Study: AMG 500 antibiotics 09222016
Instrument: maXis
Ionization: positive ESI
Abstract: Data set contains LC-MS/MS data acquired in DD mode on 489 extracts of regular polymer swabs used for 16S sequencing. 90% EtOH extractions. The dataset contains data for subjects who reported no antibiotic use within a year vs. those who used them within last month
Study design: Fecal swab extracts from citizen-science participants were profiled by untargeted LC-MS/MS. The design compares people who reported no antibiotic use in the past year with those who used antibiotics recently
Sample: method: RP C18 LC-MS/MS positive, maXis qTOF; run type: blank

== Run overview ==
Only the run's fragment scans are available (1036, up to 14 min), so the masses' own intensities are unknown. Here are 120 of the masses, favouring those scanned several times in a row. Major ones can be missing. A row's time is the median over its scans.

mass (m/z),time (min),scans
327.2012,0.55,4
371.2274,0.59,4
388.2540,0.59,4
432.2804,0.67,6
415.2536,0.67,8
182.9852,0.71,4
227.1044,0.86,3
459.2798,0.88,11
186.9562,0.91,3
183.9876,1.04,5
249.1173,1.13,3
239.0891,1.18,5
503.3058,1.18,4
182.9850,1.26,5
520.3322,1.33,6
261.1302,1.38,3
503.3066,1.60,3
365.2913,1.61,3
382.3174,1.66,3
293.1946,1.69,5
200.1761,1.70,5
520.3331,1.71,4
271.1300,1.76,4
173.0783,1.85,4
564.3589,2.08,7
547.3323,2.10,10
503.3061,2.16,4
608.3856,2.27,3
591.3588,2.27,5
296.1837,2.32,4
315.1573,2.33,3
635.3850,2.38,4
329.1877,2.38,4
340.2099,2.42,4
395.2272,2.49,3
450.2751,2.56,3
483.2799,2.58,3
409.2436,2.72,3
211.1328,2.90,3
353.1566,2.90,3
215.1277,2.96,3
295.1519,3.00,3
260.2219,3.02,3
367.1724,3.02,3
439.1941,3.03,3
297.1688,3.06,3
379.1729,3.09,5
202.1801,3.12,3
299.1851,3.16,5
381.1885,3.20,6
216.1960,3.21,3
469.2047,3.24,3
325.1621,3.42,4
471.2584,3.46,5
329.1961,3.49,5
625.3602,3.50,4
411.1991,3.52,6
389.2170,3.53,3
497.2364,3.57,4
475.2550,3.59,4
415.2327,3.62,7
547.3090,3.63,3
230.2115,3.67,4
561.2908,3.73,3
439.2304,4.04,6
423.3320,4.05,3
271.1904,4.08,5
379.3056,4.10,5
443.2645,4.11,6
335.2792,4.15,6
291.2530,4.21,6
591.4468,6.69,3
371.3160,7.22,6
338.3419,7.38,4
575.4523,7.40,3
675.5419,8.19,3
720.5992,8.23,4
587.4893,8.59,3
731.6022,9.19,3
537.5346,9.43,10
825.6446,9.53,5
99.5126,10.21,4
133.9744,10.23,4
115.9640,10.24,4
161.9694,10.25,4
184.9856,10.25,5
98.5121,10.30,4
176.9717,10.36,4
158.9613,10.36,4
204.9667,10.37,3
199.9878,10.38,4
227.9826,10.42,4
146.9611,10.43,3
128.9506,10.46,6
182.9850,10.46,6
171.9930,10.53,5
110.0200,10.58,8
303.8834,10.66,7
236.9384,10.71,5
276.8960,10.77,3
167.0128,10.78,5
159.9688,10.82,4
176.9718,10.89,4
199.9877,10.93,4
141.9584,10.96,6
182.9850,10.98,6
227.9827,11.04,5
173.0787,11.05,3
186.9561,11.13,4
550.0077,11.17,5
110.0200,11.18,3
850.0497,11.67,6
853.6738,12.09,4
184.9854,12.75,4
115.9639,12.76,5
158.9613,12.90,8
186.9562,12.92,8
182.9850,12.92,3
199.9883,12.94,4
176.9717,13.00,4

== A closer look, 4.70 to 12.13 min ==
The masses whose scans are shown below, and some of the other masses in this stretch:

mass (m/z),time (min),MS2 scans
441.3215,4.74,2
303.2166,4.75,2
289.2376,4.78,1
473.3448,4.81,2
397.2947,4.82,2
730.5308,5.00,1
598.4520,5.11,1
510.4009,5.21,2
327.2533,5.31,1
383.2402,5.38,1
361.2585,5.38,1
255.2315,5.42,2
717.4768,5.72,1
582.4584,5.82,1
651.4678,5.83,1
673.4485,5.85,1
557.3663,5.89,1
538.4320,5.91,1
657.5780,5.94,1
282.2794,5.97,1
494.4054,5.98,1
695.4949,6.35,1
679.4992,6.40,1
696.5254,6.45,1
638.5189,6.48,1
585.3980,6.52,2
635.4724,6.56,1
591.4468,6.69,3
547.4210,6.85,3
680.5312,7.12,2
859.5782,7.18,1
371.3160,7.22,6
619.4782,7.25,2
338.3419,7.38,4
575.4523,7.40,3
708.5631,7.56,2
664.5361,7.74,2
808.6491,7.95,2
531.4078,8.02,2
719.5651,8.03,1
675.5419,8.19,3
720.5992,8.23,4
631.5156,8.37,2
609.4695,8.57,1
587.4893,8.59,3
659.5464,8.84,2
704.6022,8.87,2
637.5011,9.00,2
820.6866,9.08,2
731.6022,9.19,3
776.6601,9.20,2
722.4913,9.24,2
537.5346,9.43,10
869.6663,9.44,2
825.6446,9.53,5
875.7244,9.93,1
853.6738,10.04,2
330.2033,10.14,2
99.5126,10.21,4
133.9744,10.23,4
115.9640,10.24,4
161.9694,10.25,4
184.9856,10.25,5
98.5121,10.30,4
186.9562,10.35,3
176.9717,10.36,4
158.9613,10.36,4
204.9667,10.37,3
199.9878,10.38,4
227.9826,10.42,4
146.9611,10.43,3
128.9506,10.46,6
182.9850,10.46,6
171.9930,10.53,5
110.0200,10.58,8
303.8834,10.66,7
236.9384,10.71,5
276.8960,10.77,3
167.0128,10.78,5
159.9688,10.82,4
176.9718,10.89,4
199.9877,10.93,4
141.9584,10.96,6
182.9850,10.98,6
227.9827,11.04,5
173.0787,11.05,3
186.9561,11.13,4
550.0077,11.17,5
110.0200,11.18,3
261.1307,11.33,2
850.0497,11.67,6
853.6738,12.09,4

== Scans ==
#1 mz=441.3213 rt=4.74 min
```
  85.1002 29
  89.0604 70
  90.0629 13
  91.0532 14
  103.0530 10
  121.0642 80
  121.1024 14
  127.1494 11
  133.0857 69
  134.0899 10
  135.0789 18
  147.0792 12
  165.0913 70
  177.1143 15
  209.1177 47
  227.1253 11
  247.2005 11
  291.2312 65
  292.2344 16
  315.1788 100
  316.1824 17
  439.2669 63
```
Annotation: Likely formula C25H44O6 ([M+H]+, ion C25H45O6+). (p = 0.95). Class: Benzene and substituted derivatives.
Peak formulas, by exact mass: 315.1788: C16H27O6+ (C9H18 lost); 291.2312: C19H31O2+ (C6H14O4 lost); 209.1177: C12H17O3+; 165.0913: C10H13O2+; 121.0642: C8H9O+; 91.0532: C7H7+; 85.1002: C6H13+
Structure candidates for C25H44O6 [M+H]+, most likely first: CCCCCCC(C)(C)c1ccc(OCCOCCOCCOCCOCCO)cc1 (0.23); CCCCCCCCCc1ccc(OCCOCCOCCOCCOCCO)cc1 (0.22); none of these (0.55)

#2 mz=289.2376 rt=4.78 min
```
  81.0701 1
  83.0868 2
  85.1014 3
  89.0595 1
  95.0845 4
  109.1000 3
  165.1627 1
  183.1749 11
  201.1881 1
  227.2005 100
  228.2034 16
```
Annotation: Likely Diethylene glycol monolaurate, CCCCCCCCCCCC(=O)OCCOCCO or a close isomer (C16H32O4, [M+H]+). (p = 0.74). Class: Fatty Acyls.
Peak formulas, by exact mass: 227.2005: C14H27O2+ (C2H6O2 lost); 183.1749: C12H23O+ (C4H10O3 lost); 95.0845: C7H11+

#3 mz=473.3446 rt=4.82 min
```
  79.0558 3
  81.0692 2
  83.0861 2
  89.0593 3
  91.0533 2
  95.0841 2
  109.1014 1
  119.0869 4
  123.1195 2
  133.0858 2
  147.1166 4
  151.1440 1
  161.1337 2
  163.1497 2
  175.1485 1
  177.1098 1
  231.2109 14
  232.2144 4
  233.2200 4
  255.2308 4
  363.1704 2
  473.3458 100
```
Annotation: Best ion formula, uncertain: C24H50NaO7+. This ion alone may not settle the call. (p = 0.65).
Peak formulas, by exact mass: 473.3458: precursor; 255.2308: C16H31O2+; 231.2109: C17H27+; 175.1485: C13H19+; 147.1166: C11H15+; 109.1014: C8H13+; 91.0533: C7H7+; 83.0861: C6H11+; 81.0692: C6H9+

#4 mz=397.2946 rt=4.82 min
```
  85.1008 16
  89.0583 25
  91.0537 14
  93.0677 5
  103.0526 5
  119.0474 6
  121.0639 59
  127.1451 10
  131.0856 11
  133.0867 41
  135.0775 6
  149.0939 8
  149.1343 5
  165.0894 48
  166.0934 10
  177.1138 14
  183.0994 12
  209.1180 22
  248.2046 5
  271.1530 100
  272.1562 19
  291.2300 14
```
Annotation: [M+H]+ of C23H40O5; a weak lead is CCCCCCC(C)(C)c1ccc(OCCOCCOCCOCCO)cc1 or something close to it. (p = 0.51).
Peak formulas, by exact mass: 291.2300: C19H31O2+ (C4H10O3 lost); 271.1530: C14H23O5+ (C9H18 lost); 209.1180: C12H17O3+ (C11H24O2 lost); 131.0856: C10H11+; 121.0639: C8H9O+; 91.0537: C7H7+; 85.1008: C6H13+
Structure candidates for C23H40O5 [M+H]+, most likely first: CCCCCCC(C)(C)c1ccc(OCCOCCOCCOCCO)cc1 (0.38); CCCC(C)(CC(C)C)c1ccc(OCCOCCOCCOCCO)cc1 (0.05); CCC(C)CCC(CC)c1ccc(OCCOCCOCCOCCO)cc1 (0.04); none of these (0.53)

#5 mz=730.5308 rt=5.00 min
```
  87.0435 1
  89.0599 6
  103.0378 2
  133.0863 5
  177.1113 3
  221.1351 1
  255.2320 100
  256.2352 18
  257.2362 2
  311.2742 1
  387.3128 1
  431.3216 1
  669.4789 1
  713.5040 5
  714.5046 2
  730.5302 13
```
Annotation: Likely CCCCCCCCCCCCCC(=O)OCCOCCOCCOCCOCCOCCOCCOCCOCCOCCOCCO or a close isomer (C36H72O13, [M+NH4]+). (p = 0.73). Class: Fatty Acyls.
Peak formulas, by exact mass: 730.5302: precursor; 713.5040: C36H73O13+ (NH3 lost); 255.2320: C16H31O2+; 133.0863: C6H13O3+; 89.0599: C4H9O2+

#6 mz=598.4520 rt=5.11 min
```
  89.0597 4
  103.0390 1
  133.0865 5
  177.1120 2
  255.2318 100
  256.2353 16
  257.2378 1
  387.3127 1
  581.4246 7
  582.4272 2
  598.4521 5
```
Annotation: Likely CCCCCCCCCCCCCC(=O)OCCOCCOCCOCCOCCOCCOCCOCCO or a close isomer (C30H60O10, [M+NH4]+). (p = 0.74).
Peak formulas, by exact mass: 598.4521: precursor; 581.4246: C30H61O10+ (NH3 lost); 255.2318: C16H31O2+; 133.0865: C6H13O3+

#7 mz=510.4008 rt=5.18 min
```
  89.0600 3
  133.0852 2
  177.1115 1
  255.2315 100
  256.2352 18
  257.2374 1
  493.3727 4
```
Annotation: [M+NH4]+ of C26H52O8; a weak lead is CCCCCCCCCCCCCC(=O)OCCOCCOCCOCCOCCOCCO or something close to it. (p = 0.60). Class: Fatty Acyls.
Peak formulas, by exact mass: 255.2315: C16H31O2+

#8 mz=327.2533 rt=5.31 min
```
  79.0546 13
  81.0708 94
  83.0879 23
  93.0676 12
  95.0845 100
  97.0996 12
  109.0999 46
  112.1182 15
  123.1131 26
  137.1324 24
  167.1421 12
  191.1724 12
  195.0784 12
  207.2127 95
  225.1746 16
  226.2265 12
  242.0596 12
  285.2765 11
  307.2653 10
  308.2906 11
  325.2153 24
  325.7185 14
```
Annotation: The ion is C19H35O4+.

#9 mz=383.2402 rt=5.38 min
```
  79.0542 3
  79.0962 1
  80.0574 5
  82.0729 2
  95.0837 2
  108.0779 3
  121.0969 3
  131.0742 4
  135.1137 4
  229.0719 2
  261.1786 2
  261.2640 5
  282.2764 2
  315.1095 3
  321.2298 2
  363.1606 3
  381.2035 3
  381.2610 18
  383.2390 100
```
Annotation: The ion is C19H36NaO6+. This ion alone may not settle the call.

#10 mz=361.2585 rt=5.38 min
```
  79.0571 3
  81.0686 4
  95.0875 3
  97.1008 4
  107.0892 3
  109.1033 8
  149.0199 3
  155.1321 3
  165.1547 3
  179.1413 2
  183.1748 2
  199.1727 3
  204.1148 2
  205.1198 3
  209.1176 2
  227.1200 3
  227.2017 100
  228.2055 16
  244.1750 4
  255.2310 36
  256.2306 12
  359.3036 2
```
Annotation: Ranked ion formulas (unconfirmed): C19H37O6+, score 0.24. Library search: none.

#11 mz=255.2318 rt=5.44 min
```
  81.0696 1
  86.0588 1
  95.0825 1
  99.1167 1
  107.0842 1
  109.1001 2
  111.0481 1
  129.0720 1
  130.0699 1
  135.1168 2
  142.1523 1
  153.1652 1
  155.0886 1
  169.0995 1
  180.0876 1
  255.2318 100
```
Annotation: Likely formula C16H30O2 ([M+H]+, ion C16H31O2+).

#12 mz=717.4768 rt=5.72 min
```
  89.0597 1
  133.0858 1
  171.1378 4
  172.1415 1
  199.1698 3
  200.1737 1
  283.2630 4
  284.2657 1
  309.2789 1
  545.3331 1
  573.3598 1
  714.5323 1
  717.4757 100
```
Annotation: Low-mass fragments fit 89.0597 C4H9O2+. Ranked ion formulas (unconfirmed): C38H69O12+, score 0.15. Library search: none.

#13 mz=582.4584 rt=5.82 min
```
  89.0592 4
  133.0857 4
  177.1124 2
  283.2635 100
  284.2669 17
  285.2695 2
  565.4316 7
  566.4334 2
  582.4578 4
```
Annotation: Likely CCCCCCCCCCCCCCCC(=O)OCCOCCOCCOCCOCCOCCOCCO or a close isomer (C30H60O9, [M+NH4]+). (p = 0.75). Class: Fatty Acyls.
Peak formulas, by exact mass: 582.4578: precursor; 565.4316: C30H61O9+ (NH3 lost); 283.2635: C18H35O2+; 133.0857: C6H13O3+

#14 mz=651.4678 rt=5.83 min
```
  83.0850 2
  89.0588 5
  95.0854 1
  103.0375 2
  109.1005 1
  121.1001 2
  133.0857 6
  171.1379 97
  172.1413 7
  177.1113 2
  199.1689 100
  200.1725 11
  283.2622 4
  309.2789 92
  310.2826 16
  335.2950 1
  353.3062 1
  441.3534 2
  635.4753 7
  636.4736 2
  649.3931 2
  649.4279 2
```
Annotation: Likely formula C34H66O11 ([M+H]+, ion C34H67O11+). (p = 0.74).
Peak formulas, by exact mass: 309.2789: C20H37O2+; 199.1689: C12H23O2+; 171.1379: C10H19O2+; 133.0857: C6H13O3+; 89.0588: C4H9O2+
Structure candidates for C34H66O11 [M+H]+, most likely first: CCCCCCCCCC(=O)OCCOCCOCCOCCOCCOCCOCCOCCOC(=O)CCCCCCC (0.19); CCCCCCCCC=CCCCCCCCC(=O)OCCOCCOCCOCCOCCOCCOCCOCCOO (in silico) (0.03); CCCCCCC(O)CC=CCCCCCCCC(=O)OCCOCCOCCOCCOCCOCCOCCOCCO (in silico) (0.03); none of these (0.75)

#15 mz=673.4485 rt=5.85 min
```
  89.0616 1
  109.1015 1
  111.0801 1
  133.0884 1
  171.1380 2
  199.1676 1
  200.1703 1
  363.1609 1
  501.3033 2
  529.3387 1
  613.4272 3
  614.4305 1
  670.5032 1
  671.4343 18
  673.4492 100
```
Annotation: Comes out with scan 14, and the two masses fit one molecule, C34H66O11, as [M+H]+ there and [M+Na]+ here. So this ion is probably C34H66NaO11+.

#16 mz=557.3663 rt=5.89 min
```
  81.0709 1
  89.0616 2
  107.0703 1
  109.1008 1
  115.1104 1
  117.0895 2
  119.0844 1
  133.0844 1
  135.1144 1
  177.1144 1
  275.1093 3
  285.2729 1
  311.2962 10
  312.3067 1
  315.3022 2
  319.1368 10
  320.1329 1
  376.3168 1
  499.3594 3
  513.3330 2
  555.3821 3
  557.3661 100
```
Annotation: [M+Na]+ of C28H54O9; a weak lead is CCCCCCCCCCCCCCCC(=O)OCCOCCOCCOCCOCCOCC(=O)O or something close to it. A better scan would help confirm this. (p = 0.69).
Peak formulas, by exact mass: 557.3661: precursor; 311.2962: C20H39O2+; 275.1093: C10H20NaO7+; 119.0844: C9H11+; 109.1008: C8H13+; 107.0703: C4H11O3+

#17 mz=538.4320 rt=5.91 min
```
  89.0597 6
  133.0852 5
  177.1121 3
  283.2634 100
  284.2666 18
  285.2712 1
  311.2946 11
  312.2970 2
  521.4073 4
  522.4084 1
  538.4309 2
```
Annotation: Likely CCCCCCCCCCCCCCCC(=O)OCCOCCOCCOCCOCCOCCO or a close isomer (C28H56O8, [M+NH4]+). (p = 0.72).
Peak formulas, by exact mass: 538.4309: precursor; 283.2634: C18H35O2+

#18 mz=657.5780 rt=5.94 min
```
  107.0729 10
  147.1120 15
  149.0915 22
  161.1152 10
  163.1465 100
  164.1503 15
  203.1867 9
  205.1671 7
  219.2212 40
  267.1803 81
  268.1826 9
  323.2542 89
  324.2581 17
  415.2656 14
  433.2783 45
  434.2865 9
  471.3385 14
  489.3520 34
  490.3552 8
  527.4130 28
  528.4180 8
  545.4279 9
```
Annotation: Low-mass fragments fit 149.0915 C5H13N2O3+, 147.1120 C6H15N2O2+. No confident formula. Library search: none.

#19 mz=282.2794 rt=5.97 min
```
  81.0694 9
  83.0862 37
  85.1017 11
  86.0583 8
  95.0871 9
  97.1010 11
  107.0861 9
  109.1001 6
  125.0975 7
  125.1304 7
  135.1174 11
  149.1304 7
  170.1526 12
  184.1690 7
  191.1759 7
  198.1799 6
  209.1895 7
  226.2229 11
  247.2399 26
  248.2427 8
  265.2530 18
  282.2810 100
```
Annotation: A weak lead: FA 18:1 amide, C18H35NO, [M+H]+. A better scan would help confirm this. (p = 0.55).
Peak formulas, by exact mass: 282.2810: precursor; 265.2530: C18H33O+ (NH3 lost); 209.1895: C14H25O+ (C4H11N lost); 184.1690: C11H22NO+ (C7H14 lost); 135.1174: C10H15+; 109.1001: C8H13+ (C10H23NO lost); 107.0861: C8H11+; 97.1010: C7H13+ (C11H23NO lost); 85.1017: C6H13+ (C12H23NO lost); 83.0862: C6H11+ (C12H25NO lost); 81.0694: C6H9+

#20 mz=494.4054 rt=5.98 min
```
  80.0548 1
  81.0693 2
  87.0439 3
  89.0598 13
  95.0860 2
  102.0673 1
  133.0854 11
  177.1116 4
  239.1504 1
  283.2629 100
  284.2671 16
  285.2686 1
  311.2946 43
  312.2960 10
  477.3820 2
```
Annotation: The ion is C26H56NO7+. Much of the strong signal is not assigned to this ion.

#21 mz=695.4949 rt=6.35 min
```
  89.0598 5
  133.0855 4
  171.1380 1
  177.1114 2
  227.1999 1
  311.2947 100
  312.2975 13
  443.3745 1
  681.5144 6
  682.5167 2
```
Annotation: Likely CCCCCCCCCCCCCCCCCC(=O)OCCOCCOCCOCCOCCOCCOCCOCCOCC(=O)O or a close isomer (C36H70O12, [M+H]+). (p = 0.71). Class: Carboxylic acids and derivatives.
Peak formulas, by exact mass: 311.2947: C20H39O2+; 133.0855: C6H13O3+; 89.0598: C4H9O2+

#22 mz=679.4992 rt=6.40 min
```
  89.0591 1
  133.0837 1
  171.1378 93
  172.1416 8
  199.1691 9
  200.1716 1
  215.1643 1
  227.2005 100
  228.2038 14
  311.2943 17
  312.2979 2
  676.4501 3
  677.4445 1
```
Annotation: Likely CCCCCCCCCCCC(=O)OCCOCCOCCOCCOCCOCCOCCOCCOC(=O)CCCCCCC or a close isomer (C36H70O11, [M+H]+). (p = 0.74).
Peak formulas, by exact mass: 311.2943: C20H39O2+; 227.2005: C14H27O2+; 199.1691: C12H23O2+; 171.1378: C10H19O2+

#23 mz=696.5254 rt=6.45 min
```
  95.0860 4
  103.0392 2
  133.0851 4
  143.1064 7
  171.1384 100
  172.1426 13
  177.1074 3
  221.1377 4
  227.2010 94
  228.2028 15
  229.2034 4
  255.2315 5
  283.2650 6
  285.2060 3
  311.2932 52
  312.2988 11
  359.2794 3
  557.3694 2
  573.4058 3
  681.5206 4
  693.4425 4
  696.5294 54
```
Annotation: Elutes with scan 22, and the two masses fit one molecule, C36H70O11, as [M+H]+ there and [M+NH4]+ here. [M+NH4]+ of C36H70O11; a weak lead is CCCCCCCCCCCC(=O)OCCOCCOCCOCCOCCOCCOCCOCCOC(=O)CCCCCCC or something close to it. (p = 0.70). Class: Fatty Acyls.
Peak formulas, by exact mass: 696.5294: precursor; 311.2932: C20H39O2+; 255.2315: C16H31O2+; 227.2010: C14H27O2+; 171.1384: C10H19O2+; 143.1064: C8H15O2+

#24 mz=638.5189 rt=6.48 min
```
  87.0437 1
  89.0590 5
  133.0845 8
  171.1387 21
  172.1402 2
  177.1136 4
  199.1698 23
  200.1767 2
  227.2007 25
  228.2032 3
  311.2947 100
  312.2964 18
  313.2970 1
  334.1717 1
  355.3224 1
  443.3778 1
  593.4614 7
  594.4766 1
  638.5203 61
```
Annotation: Likely CCCCCCCCCCCCCCCCCC(=O)OCCOCCOCCOCCOCCOCCOCCOCC or a close isomer (C34H68O9, [M+NH4]+). (p = 0.72).
Peak formulas, by exact mass: 638.5203: precursor; 593.4614: C32H65O9+ (C2H7N lost); 311.2947: C20H39O2+; 227.2007: C14H27O2+; 199.1698: C12H23O2+; 171.1387: C10H19O2+

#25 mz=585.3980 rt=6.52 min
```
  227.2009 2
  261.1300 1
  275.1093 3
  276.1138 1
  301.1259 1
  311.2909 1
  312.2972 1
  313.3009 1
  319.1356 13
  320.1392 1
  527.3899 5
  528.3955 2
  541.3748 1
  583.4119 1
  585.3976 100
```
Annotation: Likely CCCCCCCCCCCCCCCCCC(=O)OCCOCCOCCOCCOCCOCC(=O)O or a close isomer (C30H58O9, [M+Na]+). (p = 0.71).
Peak formulas, by exact mass: 585.3976: precursor; 527.3899: C28H56NaO7+ (C2H2O2 lost); 319.1356: C12H24NaO8+; 301.1259: C12H22NaO7+; 275.1093: C10H20NaO7+; 261.1300: C10H22NaO6+; 227.2009: C14H27O2+

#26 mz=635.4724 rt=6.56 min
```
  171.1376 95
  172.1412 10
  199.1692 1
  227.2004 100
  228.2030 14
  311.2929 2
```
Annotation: [M+H]+ of C34H66O10; a weak lead is CCCCCCCCCCCC(=O)OCCOCCOCCOCCOCCOCCOCCOC(=O)CCCCCCC or something close to it. (p = 0.69).
Peak formulas, by exact mass: 227.2004: C14H27O2+; 171.1376: C10H19O2+

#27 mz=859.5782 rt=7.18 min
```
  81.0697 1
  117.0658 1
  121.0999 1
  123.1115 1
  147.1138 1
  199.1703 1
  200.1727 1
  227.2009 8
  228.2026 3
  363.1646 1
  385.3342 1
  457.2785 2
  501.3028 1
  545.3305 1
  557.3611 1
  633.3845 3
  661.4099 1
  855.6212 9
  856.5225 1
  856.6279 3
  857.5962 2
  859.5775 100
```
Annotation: Low-mass fragments fit 117.0658 C4H9N2O2+, 81.0697 C6H9+. No confident formula. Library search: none.

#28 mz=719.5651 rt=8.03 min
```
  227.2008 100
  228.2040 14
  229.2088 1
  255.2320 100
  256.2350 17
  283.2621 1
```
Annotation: Ranked ion formulas (unconfirmed): C40H79O10+, score 0.33. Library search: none.

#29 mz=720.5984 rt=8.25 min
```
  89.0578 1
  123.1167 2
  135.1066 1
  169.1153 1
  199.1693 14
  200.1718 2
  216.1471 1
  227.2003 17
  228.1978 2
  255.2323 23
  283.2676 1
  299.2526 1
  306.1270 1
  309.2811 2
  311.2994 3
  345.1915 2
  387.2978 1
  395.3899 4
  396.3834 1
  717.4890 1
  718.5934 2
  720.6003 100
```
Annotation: Best ion formula, uncertain: C40H82NO9+. (p = 0.58).
Peak formulas, by exact mass: 720.6003: precursor; 396.3834: C25H50NO2+; 395.3899: C26H51O2+; 345.1915: C17H29O7+; 255.2323: C16H31O2+; 227.2003: C14H27O2+; 199.1693: C12H23O2+; 123.1167: C9H15+
Structure candidates for C40H78O9 [M+NH4]+, most likely first: CCCCCCCCCCCC(=O)OCCOCCOCCCCCCOCCOCCOCCOC(=O)CCCCCCCCCCC (0.15); CCCCCCCCCCCCCCCCCC(=O)OCCOCCOCCOCCOCCOCCOC(=O)CCCCCCCCC (0.04); none of these (0.81)

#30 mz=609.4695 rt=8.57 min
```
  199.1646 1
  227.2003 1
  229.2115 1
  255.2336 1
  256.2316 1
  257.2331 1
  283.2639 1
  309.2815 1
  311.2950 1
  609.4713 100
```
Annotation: Best ion formula, uncertain: C34H66NaO7+. This ion alone may not settle the call.

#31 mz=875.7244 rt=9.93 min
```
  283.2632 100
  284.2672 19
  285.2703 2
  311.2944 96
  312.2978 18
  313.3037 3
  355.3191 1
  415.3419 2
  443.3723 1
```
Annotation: [M+H]+ of C50H98O11; a weak lead is CCCCCCCCCCCCCCCCCC(=O)OCCOCCOCCOCCOCCOCCOCCOCCOC(=O)CCCCCCCCCCCCCCC or something close to it. (p = 0.51).
Peak formulas, by exact mass: 311.2944: C20H39O2+; 283.2632: C18H35O2+
Structure candidates for C50H98O11 [M+H]+, most likely first: CCCCCCCCCCCCCCCCCC(=O)OCCOCCOCCOCCOCCOCCOCCOCCOC(=O)CCCCCCCCCCCCCCC (0.40); none of these (0.60)

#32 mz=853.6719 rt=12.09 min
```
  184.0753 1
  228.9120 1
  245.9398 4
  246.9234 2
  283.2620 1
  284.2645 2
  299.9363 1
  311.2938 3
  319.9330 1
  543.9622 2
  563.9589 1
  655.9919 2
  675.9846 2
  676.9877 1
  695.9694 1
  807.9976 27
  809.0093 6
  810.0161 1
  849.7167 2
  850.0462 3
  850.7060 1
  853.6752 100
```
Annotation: Best ion formula, uncertain: C48H94NaO10+. This ion alone may not settle the call.

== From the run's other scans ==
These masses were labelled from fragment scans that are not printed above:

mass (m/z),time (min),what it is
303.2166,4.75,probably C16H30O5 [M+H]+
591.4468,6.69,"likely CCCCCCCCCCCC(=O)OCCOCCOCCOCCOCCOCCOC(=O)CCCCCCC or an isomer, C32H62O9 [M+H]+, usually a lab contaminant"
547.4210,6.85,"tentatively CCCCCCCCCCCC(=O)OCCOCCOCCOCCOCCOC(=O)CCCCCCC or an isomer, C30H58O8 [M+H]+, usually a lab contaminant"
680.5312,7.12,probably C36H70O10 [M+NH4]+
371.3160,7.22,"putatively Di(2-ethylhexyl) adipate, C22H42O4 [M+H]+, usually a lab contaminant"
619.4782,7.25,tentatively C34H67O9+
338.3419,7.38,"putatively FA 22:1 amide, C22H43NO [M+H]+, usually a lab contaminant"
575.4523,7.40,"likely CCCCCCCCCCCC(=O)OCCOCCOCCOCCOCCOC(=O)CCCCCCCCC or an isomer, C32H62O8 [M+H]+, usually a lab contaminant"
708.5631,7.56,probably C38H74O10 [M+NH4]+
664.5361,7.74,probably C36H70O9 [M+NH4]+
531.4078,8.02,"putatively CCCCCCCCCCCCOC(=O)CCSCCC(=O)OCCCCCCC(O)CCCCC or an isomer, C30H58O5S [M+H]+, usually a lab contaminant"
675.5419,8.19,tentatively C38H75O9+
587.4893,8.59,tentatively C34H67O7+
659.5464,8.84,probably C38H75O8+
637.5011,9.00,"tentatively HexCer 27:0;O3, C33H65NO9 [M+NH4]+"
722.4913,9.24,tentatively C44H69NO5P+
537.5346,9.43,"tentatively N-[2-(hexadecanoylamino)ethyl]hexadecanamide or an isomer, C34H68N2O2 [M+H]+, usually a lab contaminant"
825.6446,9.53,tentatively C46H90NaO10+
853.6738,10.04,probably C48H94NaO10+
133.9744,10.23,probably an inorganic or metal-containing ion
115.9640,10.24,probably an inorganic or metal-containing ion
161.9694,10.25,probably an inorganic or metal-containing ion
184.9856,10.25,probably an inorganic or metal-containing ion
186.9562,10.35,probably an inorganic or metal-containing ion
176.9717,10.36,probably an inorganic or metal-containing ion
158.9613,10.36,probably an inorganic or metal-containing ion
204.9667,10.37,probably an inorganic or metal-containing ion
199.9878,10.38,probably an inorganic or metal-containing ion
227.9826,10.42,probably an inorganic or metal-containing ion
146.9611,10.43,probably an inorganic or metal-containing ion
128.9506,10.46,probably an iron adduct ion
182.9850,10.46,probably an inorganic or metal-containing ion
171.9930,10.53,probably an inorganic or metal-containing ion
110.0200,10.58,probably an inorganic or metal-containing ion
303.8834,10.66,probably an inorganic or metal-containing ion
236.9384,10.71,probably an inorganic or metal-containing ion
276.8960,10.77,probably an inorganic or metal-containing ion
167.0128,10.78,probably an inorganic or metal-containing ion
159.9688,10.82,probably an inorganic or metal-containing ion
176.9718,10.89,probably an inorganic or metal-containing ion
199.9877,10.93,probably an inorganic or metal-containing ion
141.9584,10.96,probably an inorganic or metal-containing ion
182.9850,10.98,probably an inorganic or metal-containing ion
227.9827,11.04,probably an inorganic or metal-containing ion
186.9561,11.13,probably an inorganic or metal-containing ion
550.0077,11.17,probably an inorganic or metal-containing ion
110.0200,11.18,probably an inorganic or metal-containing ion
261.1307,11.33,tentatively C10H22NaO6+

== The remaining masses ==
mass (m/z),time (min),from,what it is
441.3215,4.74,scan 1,probably C25H44O6 [M+H]+
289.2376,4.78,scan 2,"likely Diethylene glycol monolaurate or an isomer, C16H32O4 [M+H]+, usually a lab contaminant"
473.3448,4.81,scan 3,tentatively C24H50NaO7+
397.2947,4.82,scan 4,"tentatively CCCCCCC(C)(C)c1ccc(OCCOCCOCCOCCO)cc1 or an isomer, C23H40O5 [M+H]+, usually a lab contaminant"
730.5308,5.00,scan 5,"likely CCCCCCCCCCCCCC(=O)OCCOCCOCCOCCOCCOCCOCCOCCOCCOCCOCCO or an isomer, C36H72O13 [M+NH4]+, usually a lab contaminant"
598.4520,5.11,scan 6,"likely CCCCCCCCCCCCCC(=O)OCCOCCOCCOCCOCCOCCOCCOCCO or an isomer, C30H60O10 [M+NH4]+, usually a lab contaminant"
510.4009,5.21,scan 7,"tentatively CCCCCCCCCCCCCC(=O)OCCOCCOCCOCCOCCOCCO or an isomer, C26H52O8 [M+NH4]+, usually a lab contaminant"
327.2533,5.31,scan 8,probably C19H35O4+
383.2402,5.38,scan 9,probably C19H36NaO6+
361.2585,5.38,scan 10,unknown
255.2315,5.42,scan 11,probably C16H30O2 [M+H]+
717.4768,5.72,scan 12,unknown
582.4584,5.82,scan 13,"likely CCCCCCCCCCCCCCCC(=O)OCCOCCOCCOCCOCCOCCOCCO or an isomer, C30H60O9 [M+NH4]+, usually a lab contaminant"
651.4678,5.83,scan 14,probably C34H66O11 [M+H]+
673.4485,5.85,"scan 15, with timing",probably [M+Na]+ of the molecule that gives 651.4678 (C34H66O11)
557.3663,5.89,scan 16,"tentatively CCCCCCCCCCCCCCCC(=O)OCCOCCOCCOCCOCCOCC(=O)O or an isomer, C28H54O9 [M+Na]+, usually a lab contaminant"
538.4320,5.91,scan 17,"likely CCCCCCCCCCCCCCCC(=O)OCCOCCOCCOCCOCCOCCO or an isomer, C28H56O8 [M+NH4]+, usually a lab contaminant"
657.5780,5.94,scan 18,unknown
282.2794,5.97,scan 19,"tentatively FA 18:1 amide, C18H35NO [M+H]+, usually a lab contaminant"
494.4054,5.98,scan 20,probably C26H56NO7+ (the spectrum may be mixed)
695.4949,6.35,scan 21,"likely CCCCCCCCCCCCCCCCCC(=O)OCCOCCOCCOCCOCCOCCOCCOCCOCC(=O)O or an isomer, C36H70O12 [M+H]+, usually a lab contaminant"
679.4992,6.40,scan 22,"likely CCCCCCCCCCCC(=O)OCCOCCOCCOCCOCCOCCOCCOCCOC(=O)CCCCCCC or an isomer, C36H70O11 [M+H]+, usually a lab contaminant"
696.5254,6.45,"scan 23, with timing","probably [M+NH4]+ of the molecule that gives 679.4992 (C36H70O11), usually a lab contaminant"
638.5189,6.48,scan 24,"likely CCCCCCCCCCCCCCCCCC(=O)OCCOCCOCCOCCOCCOCCOCCOCC or an isomer, C34H68O9 [M+NH4]+, usually a lab contaminant"
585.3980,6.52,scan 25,"likely CCCCCCCCCCCCCCCCCC(=O)OCCOCCOCCOCCOCCOCC(=O)O or an isomer, C30H58O9 [M+Na]+, usually a lab contaminant"
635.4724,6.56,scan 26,"tentatively CCCCCCCCCCCC(=O)OCCOCCOCCOCCOCCOCCOCCOC(=O)CCCCCCC or an isomer, C34H66O10 [M+H]+, usually a lab contaminant"
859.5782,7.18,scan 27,unknown
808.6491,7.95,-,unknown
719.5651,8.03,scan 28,unknown
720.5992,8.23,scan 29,tentatively C40H82NO9+
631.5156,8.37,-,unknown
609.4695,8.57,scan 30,tentatively C34H66NaO7+
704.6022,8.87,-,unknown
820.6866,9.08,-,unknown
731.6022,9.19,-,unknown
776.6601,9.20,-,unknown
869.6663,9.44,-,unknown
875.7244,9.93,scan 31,"tentatively CCCCCCCCCCCCCCCCCC(=O)OCCOCCOCCOCCOCCOCCOCCOCCOC(=O)CCCCCCCCCCCCCCC or an isomer, C50H98O11 [M+H]+, usually a lab contaminant"
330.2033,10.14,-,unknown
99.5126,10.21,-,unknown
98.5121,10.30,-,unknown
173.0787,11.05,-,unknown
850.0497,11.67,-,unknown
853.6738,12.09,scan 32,tentatively C48H94NaO10+

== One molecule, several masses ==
- At 5.83 min, 2 masses probably come from one molecule, C34H66O11: 651.4678 [M+H]+ and 673.4485 [M+Na]+.
- At 6.40 min, 2 masses probably come from one molecule, likely CCCCCCCCCCCC(=O)OCCOCCOCCOCCOCCOCCOCCOCCOC(=O)CCCCCCC or an isomer (C36H70O11), usually a lab contaminant: 679.4992 [M+H]+ and 696.5254 [M+NH4]+.